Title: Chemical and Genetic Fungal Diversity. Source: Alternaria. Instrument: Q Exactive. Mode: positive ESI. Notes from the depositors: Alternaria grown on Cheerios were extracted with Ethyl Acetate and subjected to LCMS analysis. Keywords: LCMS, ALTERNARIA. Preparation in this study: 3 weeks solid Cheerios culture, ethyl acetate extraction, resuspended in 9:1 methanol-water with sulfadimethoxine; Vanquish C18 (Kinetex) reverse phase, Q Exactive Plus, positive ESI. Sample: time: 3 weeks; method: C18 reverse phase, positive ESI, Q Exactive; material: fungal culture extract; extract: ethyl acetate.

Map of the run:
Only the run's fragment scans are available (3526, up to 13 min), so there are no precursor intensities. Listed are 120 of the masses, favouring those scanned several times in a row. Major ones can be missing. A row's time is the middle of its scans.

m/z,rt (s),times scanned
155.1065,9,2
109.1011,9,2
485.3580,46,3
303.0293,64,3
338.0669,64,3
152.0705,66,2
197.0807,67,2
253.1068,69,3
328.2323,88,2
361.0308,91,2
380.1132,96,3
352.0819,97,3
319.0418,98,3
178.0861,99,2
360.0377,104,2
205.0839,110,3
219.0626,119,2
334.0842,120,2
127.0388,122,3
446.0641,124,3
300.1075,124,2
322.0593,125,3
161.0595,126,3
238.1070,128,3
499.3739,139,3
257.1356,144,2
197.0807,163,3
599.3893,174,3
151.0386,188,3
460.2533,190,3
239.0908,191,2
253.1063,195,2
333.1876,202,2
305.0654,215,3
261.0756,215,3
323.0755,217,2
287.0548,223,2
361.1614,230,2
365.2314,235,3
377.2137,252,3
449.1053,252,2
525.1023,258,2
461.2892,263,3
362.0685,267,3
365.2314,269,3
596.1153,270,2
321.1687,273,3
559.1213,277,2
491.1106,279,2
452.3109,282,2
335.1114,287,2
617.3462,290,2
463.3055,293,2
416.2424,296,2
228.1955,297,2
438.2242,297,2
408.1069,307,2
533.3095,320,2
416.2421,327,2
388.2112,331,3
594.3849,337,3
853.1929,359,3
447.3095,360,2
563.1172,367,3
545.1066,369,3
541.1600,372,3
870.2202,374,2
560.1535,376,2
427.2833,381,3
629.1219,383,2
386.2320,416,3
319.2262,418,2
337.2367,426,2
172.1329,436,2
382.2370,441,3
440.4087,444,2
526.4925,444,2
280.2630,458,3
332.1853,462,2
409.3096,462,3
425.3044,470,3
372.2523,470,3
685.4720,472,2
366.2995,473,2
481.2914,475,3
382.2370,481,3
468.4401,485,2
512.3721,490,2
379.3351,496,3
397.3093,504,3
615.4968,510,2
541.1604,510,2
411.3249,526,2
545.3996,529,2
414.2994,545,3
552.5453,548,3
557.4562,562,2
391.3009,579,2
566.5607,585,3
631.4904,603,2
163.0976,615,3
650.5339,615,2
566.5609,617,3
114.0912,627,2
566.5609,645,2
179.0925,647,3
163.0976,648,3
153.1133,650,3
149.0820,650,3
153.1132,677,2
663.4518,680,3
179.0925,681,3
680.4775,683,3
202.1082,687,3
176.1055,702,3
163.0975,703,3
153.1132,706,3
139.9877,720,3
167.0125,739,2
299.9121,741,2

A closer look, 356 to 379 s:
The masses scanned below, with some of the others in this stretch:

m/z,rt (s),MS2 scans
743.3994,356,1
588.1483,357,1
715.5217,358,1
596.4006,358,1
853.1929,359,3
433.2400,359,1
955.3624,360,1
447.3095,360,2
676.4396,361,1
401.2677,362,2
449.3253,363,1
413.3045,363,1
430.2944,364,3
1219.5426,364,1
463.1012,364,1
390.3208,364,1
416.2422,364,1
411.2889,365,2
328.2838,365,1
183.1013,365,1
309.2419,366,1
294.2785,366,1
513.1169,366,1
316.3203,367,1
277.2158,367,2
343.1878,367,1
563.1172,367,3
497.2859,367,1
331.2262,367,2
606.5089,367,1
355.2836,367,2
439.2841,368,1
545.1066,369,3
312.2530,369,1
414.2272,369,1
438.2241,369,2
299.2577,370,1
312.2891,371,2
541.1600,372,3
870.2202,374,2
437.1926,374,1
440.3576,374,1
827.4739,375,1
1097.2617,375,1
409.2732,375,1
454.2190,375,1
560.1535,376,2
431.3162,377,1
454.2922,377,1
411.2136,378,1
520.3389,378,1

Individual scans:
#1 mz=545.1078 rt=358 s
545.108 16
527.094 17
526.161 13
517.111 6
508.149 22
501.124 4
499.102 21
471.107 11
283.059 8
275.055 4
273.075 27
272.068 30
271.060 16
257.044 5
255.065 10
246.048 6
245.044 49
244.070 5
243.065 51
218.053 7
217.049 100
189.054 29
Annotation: C29H21O11+; most likely C29H20O11 as [M+H]+. No structure assigned. Confidence 0.93.
Assigned peaks: 545.108 = C29H21O11+ precursor; 517.111 = C28H21O10+ (CO lost); 499.102 = C28H19O9+ (CH2O2 lost); 471.107 = C27H19O8+ (C2H2O3 lost); 283.059 = C16H11O5+; 275.055 = C14H11O6+; 273.075 = C15H13O5+; 272.068 = C15H12O5+•; 271.060 = C15H11O5+; 257.044 = C14H9O5+; 255.065 = C15H11O4+; 245.044 = C13H9O5+; 243.065 = C14H11O4+; 217.049 = C12H9O4+; 189.054 = C11H9O3+

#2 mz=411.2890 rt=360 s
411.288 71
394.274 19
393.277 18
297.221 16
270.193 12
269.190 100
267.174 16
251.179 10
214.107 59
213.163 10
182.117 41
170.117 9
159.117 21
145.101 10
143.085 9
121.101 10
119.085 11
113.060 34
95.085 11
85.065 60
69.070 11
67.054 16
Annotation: Ion formula C27H39O3+; adduct and structure open. Confidence 1.00. Likely class: Steroids and steroid derivatives.
Assigned peaks: 411.288 = C27H39O3+ precursor; 393.277 = C27H37O2+ (H2O lost); 297.221 = C21H29O+; 269.190 = C19H25O+; 267.174 = C19H23O+; 251.179 = C19H23+; 213.163 = C16H21+; 159.117 = C12H15+; 145.101 = C11H13+; 143.085 = C11H11+; 121.101 = C9H13+; 119.085 = C9H11+; 113.060 = C6H9O2+; 95.085 = C7H11+; 85.065 = C5H9O+; 69.070 = C5H9+; 67.054 = C5H7+

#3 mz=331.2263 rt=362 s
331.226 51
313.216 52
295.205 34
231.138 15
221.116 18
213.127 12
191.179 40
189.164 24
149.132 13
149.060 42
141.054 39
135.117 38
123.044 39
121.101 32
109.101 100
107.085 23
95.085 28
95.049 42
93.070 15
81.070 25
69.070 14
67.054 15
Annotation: Ion formula C21H31O3+; adduct and structure open. Confidence 1.00. Likely class: Prenol lipids.
Assigned peaks: 331.226 = C21H31O3+ precursor; 313.216 = C21H29O2+ (H2O lost); 295.205 = C21H27O+ (2 H2O lost); 231.138 = C15H19O2+; 221.116 = C13H17O3+; 213.127 = C15H17O+; 191.179 = C14H23+; 189.164 = C14H21+; 149.132 = C11H17+; 149.060 = C9H9O2+; 141.054 = C7H9O3+; 135.117 = C10H15+; 123.044 = C7H7O2+; 121.101 = C9H13+; 109.101 = C8H13+; 107.085 = C8H11+; 95.085 = C7H11+; 95.049 = C6H7O+; 93.070 = C7H9+; 81.070 = C6H9+; 69.070 = C5H9+; 67.054 = C5H7+

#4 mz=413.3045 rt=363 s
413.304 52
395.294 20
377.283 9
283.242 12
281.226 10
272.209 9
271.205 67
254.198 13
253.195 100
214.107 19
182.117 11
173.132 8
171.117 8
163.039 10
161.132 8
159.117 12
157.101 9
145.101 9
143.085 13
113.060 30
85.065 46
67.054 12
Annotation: Ion formula C27H41O3+; adduct and structure open. Confidence 1.00.
Assigned peaks: 413.304 = C27H41O3+ precursor; 395.294 = C27H39O2+ (H2O lost); 377.283 = C27H37O+ (2 H2O lost); 283.242 = C21H31+; 281.226 = C21H29+; 271.205 = C19H27O+; 253.195 = C19H25+; 173.132 = C13H17+; 171.117 = C13H15+; 163.039 = C9H7O3+; 161.132 = C12H17+; 159.117 = C12H15+; 157.101 = C12H13+; 145.101 = C11H13+; 143.085 = C11H11+; 113.060 = C6H9O2+; 85.065 = C5H9O+; 67.054 = C5H7+

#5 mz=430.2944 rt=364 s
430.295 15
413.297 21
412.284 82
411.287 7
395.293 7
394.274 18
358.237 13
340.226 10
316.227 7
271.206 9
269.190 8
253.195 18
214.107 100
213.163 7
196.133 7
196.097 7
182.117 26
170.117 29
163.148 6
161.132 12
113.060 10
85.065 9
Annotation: C26H39NO4, [M+H]+: CCC(C)c1c(O)c(C(=O)C2C3C(C)CC(C)CC3C=CC2C2(C)OC2C)c(O)n1C or an isomer (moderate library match).
Assigned peaks: 430.295 = C26H40NO4+ precursor; 412.284 = C26H38NO3+ (H2O lost); 394.274 = C26H36NO2+ (2 H2O lost); 358.237 = C22H32NO3+ (C4H8O lost); 340.226 = C22H30NO2+ (C4H10O2 lost); 316.227 = C20H30NO2+; 214.107 = C10H16NO4+; 213.163 = C16H21+; 196.133 = C11H18NO2+; 196.097 = C10H14NO3+; 182.117 = C10H16NO2+; 170.117 = C9H16NO2+; 163.148 = C12H19+; 161.132 = C12H17+

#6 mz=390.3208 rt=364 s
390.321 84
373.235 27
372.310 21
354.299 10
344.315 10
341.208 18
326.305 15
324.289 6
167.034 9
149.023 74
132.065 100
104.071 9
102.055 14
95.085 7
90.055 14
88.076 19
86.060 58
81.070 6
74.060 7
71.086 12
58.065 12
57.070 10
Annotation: C21H44NO5+; most likely C21H43NO5 as [M+H]+. No structure assigned. Confidence 0.98.
Assigned peaks: 390.321 = C21H44NO5+ precursor; 372.310 = C21H42NO4+ (H2O lost); 354.299 = C21H40NO3+ (2 H2O lost); 344.315 = C20H42NO3+ (CH2O2 lost); 326.305 = C20H40NO2+ (CH2O2 + H2O lost); 324.289 = C20H38NO2+; 132.065 = C5H10NO3+; 104.071 = C4H10NO2+; 102.055 = C4H8NO2+; 95.085 = C7H11+; 90.055 = C3H8NO2+; 88.076 = C4H10NO+; 86.060 = C4H8NO+; 81.070 = C6H9+; 74.060 = C3H8NO+; 71.086 = C5H11+; 58.065 = C3H8N+; 57.070 = C4H9+

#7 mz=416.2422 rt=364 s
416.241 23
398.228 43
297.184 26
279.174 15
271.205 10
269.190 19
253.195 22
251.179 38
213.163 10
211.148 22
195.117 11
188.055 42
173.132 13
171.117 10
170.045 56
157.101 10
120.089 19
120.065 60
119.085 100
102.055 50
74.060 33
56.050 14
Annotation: C24H34NO5+; most likely C24H33NO5 as [M+H]+. No structure assigned. Confidence 0.86.
Assigned peaks: 416.241 = C24H34NO5+ precursor; 297.184 = C20H25O2+; 279.174 = C20H23O+; 271.205 = C19H27O+; 269.190 = C19H25O+; 253.195 = C19H25+; 251.179 = C19H23+; 213.163 = C16H21+; 211.148 = C16H19+; 195.117 = C15H15+; 188.055 = C7H10NO5+; 173.132 = C13H17+; 171.117 = C13H15+; 170.045 = C7H8NO4+; 157.101 = C12H13+; 120.065 = C4H10NO3+; 119.085 = C9H11+; 102.055 = C4H8NO2+; 74.060 = C3H8NO+; 56.050 = C3H6N+

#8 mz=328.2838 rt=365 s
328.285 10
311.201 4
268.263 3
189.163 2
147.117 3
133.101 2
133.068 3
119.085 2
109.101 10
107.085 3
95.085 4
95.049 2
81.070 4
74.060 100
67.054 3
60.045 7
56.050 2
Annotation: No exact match. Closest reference: 3-hydroxyhexadecanoyl serine, CCCCCCCCCCCCCC(O)CC(=O)NC(CO)C(=O)O ([M+H]+ 360.2744), shifted by -31.9898 (-O2). 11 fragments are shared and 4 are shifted. Formula C19H37NO3, [M+H]+. The link is tentative.
Assigned peaks: 328.285 = C19H38NO3+ precursor; 109.101 = C8H13+; 107.085 = C8H11+; 95.085 = C7H11+; 81.070 = C6H9+; 74.060 = C3H8NO+; 67.054 = C5H7+; 60.045 = C2H6NO+; 56.050 = C3H6N+

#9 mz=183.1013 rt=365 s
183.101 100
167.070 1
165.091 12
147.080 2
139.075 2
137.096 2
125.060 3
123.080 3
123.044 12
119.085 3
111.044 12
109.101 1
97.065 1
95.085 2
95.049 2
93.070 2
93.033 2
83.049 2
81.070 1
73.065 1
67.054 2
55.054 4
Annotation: Ion formula C10H15O3+; adduct and structure open. Confidence 1.00.
Assigned peaks: 183.101 = C10H15O3+ precursor; 167.070 = C9H11O3+ (CH4 lost); 165.091 = C10H13O2+ (H2O lost); 147.080 = C10H11O+ (2 H2O lost); 139.075 = C8H11O2+ (C2H4O lost); 137.096 = C9H13O+ (CH2O2 lost); 125.060 = C7H9O2+ (C3H6O lost); 123.080 = C8H11O+ (C2H4O2 lost); 123.044 = C7H7O2+ (C3H8O lost); 119.085 = C9H11+ (CH2O2 + H2O lost); 111.044 = C6H7O2+ (C4H8O lost); 109.101 = C8H13+ (C2H2O3 lost); 97.065 = C6H9O+ (C4H6O2 lost); 95.085 = C7H11+ (C3H4O3 lost); 95.049 = C6H7O+ (C4H8O2 lost); 93.070 = C7H9+ (C3H6O3 lost); 93.033 = C6H5O+ (C4H10O2 lost); 83.049 = C5H7O+; 81.070 = C6H9+; 73.065 = C4H9O+; 67.054 = C5H7+; 55.054 = C4H7+

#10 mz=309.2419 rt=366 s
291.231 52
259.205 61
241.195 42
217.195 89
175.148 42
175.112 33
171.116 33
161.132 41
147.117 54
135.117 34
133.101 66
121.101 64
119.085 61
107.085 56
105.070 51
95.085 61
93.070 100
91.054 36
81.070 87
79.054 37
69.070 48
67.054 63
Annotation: Ion formula C19H33O3+; adduct and structure open. Confidence 1.00.
Assigned peaks: 291.231 = C19H31O2+ (H2O lost); 259.205 = C18H27O+; 241.195 = C18H25+; 217.195 = C16H25+ (C3H8O3 lost); 175.148 = C13H19+; 161.132 = C12H17+; 147.117 = C11H15+; 135.117 = C10H15+; 133.101 = C10H13+; 121.101 = C9H13+; 119.085 = C9H11+; 107.085 = C8H11+; 105.070 = C8H9+; 95.085 = C7H11+; 93.070 = C7H9+; 91.054 = C7H7+; 81.070 = C6H9+; 79.054 = C6H7+; 69.070 = C5H9+; 67.054 = C5H7+

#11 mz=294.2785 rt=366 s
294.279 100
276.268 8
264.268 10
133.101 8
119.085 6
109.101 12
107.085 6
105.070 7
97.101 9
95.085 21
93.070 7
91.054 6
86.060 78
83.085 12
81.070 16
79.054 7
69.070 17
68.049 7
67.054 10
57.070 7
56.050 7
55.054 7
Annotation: Ion formula C19H36NO+; adduct and structure open. Confidence 0.99.
Assigned peaks: 294.279 = C19H36NO+ precursor; 276.268 = C19H34N+ (H2O lost); 264.268 = C18H34N+ (CH2O lost); 133.101 = C10H13+; 119.085 = C9H11+; 109.101 = C8H13+; 107.085 = C8H11+; 105.070 = C8H9+; 97.101 = C7H13+; 95.085 = C7H11+; 93.070 = C7H9+; 91.054 = C7H7+; 86.060 = C4H8NO+; 83.085 = C6H11+; 81.070 = C6H9+; 79.054 = C6H7+; 69.070 = C5H9+; 68.049 = C4H6N+; 67.054 = C5H7+; 57.070 = C4H9+; 56.050 = C3H6N+; 55.054 = C4H7+

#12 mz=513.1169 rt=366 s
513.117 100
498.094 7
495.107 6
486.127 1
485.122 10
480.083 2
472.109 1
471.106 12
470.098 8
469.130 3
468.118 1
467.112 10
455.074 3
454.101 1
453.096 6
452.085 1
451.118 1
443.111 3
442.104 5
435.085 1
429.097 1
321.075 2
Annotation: Ion formula C29H21O9+; adduct and structure open. Confidence 0.93.
Assigned peaks: 513.117 = C29H21O9+ precursor; 498.094 = C28H18O9+•; 495.107 = C29H19O8+ (H2O lost); 485.122 = C28H21O8+ (CO lost); 480.083 = C28H16O8+•; 471.106 = C27H19O8+ (C2H2O lost); 470.098 = C27H18O8+•; 467.112 = C28H19O7+ (CH2O2 lost); 453.096 = C27H17O7+ (C2H4O2 lost); 451.118 = C28H19O6+ (CH2O3 lost); 443.111 = C26H19O7+ (C3H2O2 lost); 442.104 = C26H18O7+•; 435.085 = C27H15O6+ (C2H6O3 lost); 429.097 = C25H17O7+ (C4H4O2 lost); 321.075 = C19H13O5+

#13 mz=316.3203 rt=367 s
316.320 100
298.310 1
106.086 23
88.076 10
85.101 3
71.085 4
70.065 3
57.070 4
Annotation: Ion formula C19H42NO2+; adduct and structure open. Confidence 1.00.
Assigned peaks: 316.320 = C19H42NO2+ precursor; 85.101 = C6H13+; 71.085 = C5H11+; 57.070 = C4H9+

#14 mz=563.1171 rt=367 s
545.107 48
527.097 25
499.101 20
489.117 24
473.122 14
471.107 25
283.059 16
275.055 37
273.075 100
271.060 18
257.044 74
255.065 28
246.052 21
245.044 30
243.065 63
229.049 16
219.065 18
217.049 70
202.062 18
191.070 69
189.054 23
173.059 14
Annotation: C29H23O12+; most likely C29H22O12 as [M+H]+. No structure assigned. Confidence 0.96.
Assigned peaks: 545.107 = C29H21O11+ (H2O lost); 527.097 = C29H19O10+ (2 H2O lost); 499.101 = C28H19O9+ (CH2O2 + H2O lost); 489.117 = C27H21O9+ (C2H2O3 lost); 473.122 = C27H21O8+ (C2H2O4 lost); 471.107 = C27H19O8+ (C2H4O4 lost); 283.059 = C16H11O5+; 275.055 = C14H11O6+; 273.075 = C15H13O5+; 271.060 = C15H11O5+; 257.044 = C14H9O5+; 255.065 = C15H11O4+; 246.052 = C13H10O5+•; 245.044 = C13H9O5+; 243.065 = C14H11O4+; 229.049 = C13H9O4+; 219.065 = C12H11O4+; 217.049 = C12H9O4+; 202.062 = C12H10O3+•; 191.070 = C11H11O3+; 189.054 = C11H9O3+; 173.059 = C11H9O2+

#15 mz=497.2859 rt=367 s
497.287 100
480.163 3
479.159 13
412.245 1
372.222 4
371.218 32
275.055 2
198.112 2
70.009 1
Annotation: C28H42NaO6+; most likely C28H42O6 as [M+Na]+. No structure assigned. Confidence 0.93.
Assigned peaks: 497.287 = C28H42NaO6+ precursor; 371.218 = C21H32NaO4+

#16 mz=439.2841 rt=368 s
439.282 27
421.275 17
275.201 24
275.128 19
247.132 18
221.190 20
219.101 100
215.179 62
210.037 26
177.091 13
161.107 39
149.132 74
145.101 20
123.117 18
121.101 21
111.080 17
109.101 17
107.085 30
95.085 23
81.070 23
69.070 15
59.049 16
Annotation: The ion is best explained as C28H39O4+.
Assigned peaks: 439.282 = C28H39O4+ precursor; 275.201 = C18H27O2+; 275.128 = C16H19O4+; 247.132 = C15H19O3+; 221.190 = C15H25O+; 219.101 = C13H15O3+; 215.179 = C16H23+; 177.091 = C11H13O2+; 149.132 = C11H17+; 145.101 = C11H13+; 123.117 = C9H15+; 121.101 = C9H13+; 111.080 = C7H11O+; 109.101 = C8H13+; 107.085 = C8H11+; 95.085 = C7H11+; 81.070 = C6H9+; 69.070 = C5H9+; 59.049 = C3H7O+

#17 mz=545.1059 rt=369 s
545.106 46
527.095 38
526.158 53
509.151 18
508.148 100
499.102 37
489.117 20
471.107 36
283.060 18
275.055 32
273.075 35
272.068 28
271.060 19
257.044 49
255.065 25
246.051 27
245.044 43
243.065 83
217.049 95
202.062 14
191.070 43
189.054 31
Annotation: Appears at about the same time as scan 14, and together they fit one molecule, C29H22O12, as [M+H]+ there and [M+H-H2O]+ here. So this ion is probably C29H21O11+.
Assigned peaks: 545.106 = C29H21O11+ precursor; 527.095 = C29H19O10+ (H2O lost); 499.102 = C28H19O9+ (CH2O2 lost); 489.117 = C27H21O9+ (C2O2 lost); 471.107 = C27H19O8+ (C2H2O3 lost); 283.060 = C16H11O5+; 275.055 = C14H11O6+; 273.075 = C15H13O5+; 272.068 = C15H12O5+•; 271.060 = C15H11O5+; 257.044 = C14H9O5+; 255.065 = C15H11O4+; 246.051 = C13H10O5+•; 245.044 = C13H9O5+; 243.065 = C14H11O4+; 217.049 = C12H9O4+; 202.062 = C12H10O3+•; 191.070 = C11H11O3+; 189.054 = C11H9O3+

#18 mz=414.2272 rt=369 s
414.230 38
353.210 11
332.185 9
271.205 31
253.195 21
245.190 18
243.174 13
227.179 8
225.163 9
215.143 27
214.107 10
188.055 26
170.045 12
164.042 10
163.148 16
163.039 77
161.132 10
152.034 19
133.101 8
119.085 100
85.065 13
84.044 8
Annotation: Ion formula probably C24H32NO5+. Confidence 0.83.
Assigned peaks: 414.230 = C24H32NO5+ precursor; 353.210 = C23H29O3+ (CH3NO2 lost); 332.185 = C19H26NO4+ (C5H6O lost); 271.205 = C19H27O+; 253.195 = C19H25+; 245.190 = C17H25O+; 243.174 = C17H23O+; 227.179 = C17H23+; 225.163 = C17H21+; 215.143 = C15H19O+; 214.107 = C10H16NO4+; 188.055 = C7H10NO5+; 170.045 = C7H8NO4+; 163.148 = C12H19+; 163.039 = C9H7O3+; 161.132 = C12H17+; 152.034 = C7H6NO3+; 133.101 = C10H13+; 119.085 = C9H11+; 85.065 = C5H9O+; 84.044 = C4H6NO+

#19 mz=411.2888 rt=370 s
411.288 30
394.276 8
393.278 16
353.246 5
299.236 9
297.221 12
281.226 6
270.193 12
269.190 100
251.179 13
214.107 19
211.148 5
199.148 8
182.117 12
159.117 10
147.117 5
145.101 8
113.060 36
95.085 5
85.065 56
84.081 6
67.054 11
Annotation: Ion formula C27H39O3+; adduct and structure open. Confidence 1.00. Likely class: Steroids and steroid derivatives.
Assigned peaks: 411.288 = C27H39O3+ precursor; 393.278 = C27H37O2+ (H2O lost); 353.246 = C24H33O2+ (C3H6O lost); 299.236 = C21H31O+; 297.221 = C21H29O+; 281.226 = C21H29+; 269.190 = C19H25O+; 251.179 = C19H23+; 211.148 = C16H19+; 199.148 = C15H19+; 159.117 = C12H15+; 147.117 = C11H15+; 145.101 = C11H13+; 113.060 = C6H9O2+; 95.085 = C7H11+; 85.065 = C5H9O+; 67.054 = C5H7+

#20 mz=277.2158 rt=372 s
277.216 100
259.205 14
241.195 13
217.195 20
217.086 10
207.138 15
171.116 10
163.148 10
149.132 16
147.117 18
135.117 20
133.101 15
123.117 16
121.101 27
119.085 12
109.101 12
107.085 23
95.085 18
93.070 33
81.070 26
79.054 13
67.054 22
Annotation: Ion formula C18H29O2+; adduct and structure open. Confidence 1.00.
Assigned peaks: 277.216 = C18H29O2+ precursor; 259.205 = C18H27O+ (H2O lost); 241.195 = C18H25+ (2 H2O lost); 217.195 = C16H25+ (C2H4O2 lost); 207.138 = C13H19O2+ (C5H10 lost); 163.148 = C12H19+; 149.132 = C11H17+; 147.117 = C11H15+; 135.117 = C10H15+; 133.101 = C10H13+; 123.117 = C9H15+; 121.101 = C9H13+; 119.085 = C9H11+; 109.101 = C8H13+; 107.085 = C8H11+; 95.085 = C7H11+; 93.070 = C7H9+; 81.070 = C6H9+; 79.054 = C6H7+; 67.054 = C5H7+

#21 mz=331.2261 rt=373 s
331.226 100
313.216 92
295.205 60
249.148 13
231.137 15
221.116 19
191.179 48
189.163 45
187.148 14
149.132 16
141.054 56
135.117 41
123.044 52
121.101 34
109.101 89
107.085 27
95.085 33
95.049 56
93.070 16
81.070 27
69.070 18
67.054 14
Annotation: Ion formula C21H31O3+; adduct and structure open. Confidence 1.00. Likely class: Prenol lipids.
Assigned peaks: 331.226 = C21H31O3+ precursor; 313.216 = C21H29O2+ (H2O lost); 295.205 = C21H27O+ (2 H2O lost); 249.148 = C15H21O3+ (C6H10 lost); 231.137 = C15H19O2+; 221.116 = C13H17O3+; 191.179 = C14H23+; 189.163 = C14H21+; 187.148 = C14H19+; 149.132 = C11H17+; 141.054 = C7H9O3+; 135.117 = C10H15+; 123.044 = C7H7O2+; 121.101 = C9H13+; 109.101 = C8H13+; 107.085 = C8H11+; 95.085 = C7H11+; 95.049 = C6H7O+; 93.070 = C7H9+; 81.070 = C6H9+; 69.070 = C5H9+; 67.054 = C5H7+

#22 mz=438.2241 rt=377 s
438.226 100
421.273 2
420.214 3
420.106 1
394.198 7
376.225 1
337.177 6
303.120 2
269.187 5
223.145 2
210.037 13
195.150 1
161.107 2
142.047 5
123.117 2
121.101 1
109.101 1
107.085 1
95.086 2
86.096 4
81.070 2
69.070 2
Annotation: This mass peaks at the same time as that of scan 7, and together they fit one molecule, C24H33NO5, as [M+H]+ there and [M+Na]+ here. The ion is then C24H33NNaO5+.
Assigned peaks: 438.226 = C24H33NNaO5+ precursor; 420.214 = C24H31NNaO4+ (H2O lost); 394.198 = C22H29NNaO4+ (C2H4O lost); 337.177 = C20H26NaO3+; 303.120 = C15H20NaO5+; 269.187 = C17H26NaO+; 210.037 = C7H9NNaO5+; 142.047 = C4H9NNaO3+; 123.117 = C9H15+; 121.101 = C9H13+; 109.101 = C8H13+; 107.085 = C8H11+; 95.086 = C7H11+; 86.096 = C5H12N+; 81.070 = C6H9+; 69.070 = C5H9+

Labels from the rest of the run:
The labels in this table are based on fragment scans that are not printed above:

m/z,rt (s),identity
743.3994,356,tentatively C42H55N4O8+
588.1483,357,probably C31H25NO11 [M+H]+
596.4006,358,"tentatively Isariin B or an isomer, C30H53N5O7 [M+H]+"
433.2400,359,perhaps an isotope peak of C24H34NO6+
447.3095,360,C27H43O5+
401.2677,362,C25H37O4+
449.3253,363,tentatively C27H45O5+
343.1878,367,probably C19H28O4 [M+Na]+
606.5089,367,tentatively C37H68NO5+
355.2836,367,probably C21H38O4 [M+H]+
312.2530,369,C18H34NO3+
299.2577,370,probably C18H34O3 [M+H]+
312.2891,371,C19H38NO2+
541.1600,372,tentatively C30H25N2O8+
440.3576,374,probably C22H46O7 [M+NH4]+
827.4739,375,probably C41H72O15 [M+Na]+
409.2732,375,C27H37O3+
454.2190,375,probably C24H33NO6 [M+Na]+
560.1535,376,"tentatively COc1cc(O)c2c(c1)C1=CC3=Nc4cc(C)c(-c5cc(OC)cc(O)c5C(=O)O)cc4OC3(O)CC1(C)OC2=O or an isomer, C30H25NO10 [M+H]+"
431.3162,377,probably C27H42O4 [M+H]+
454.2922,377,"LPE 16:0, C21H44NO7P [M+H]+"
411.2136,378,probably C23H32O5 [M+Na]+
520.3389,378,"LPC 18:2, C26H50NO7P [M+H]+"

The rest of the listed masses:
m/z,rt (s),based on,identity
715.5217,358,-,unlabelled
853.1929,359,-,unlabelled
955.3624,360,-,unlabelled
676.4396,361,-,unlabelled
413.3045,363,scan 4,C27H41O3+
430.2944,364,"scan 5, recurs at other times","tentatively CCC(C)c1c(O)c(C(=O)C2C3C(C)CC(C)CC3C=CC2C2(C)OC2C)c(O)n1C or an isomer, C26H39NO4 [M+H]+ (perhaps background, or a peak's tail)"
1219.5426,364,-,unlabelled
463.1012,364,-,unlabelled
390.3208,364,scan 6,probably C21H43NO5 [M+H]+
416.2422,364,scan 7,probably C24H33NO5 [M+H]+
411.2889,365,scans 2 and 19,C27H39O3+
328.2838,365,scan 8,probably C19H37NO3 [M+H]+
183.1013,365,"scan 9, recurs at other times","C10H15O3+ (perhaps background, or a peak's tail)"
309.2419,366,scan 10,C19H33O3+
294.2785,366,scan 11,C19H36NO+
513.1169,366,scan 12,C29H21O9+
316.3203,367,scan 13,C19H42NO2+
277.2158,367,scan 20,C18H29O2+
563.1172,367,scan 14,probably C29H22O12 [M+H]+
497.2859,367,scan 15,probably C28H42O6 [M+Na]+
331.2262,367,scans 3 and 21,C21H31O3+
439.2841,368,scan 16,C28H39O4+
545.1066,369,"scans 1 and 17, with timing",probably [M+H-H2O]+ of the molecule that gives 563.1172 (C29H22O12)
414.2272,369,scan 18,tentatively C24H32NO5+
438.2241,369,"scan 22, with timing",probably [M+Na]+ of the molecule that gives 416.2422 (C24H33NO5)
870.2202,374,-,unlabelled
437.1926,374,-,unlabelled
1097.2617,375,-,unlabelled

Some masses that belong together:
- At 364 s, 2 masses probably come from one molecule, C24H33NO5: 416.2422 [M+H]+ and 438.2241 [M+Na]+.
- At 367 s, 2 masses probably come from one molecule, C29H22O12: 563.1172 [M+H]+ and 545.1066 [M+H-H2O]+.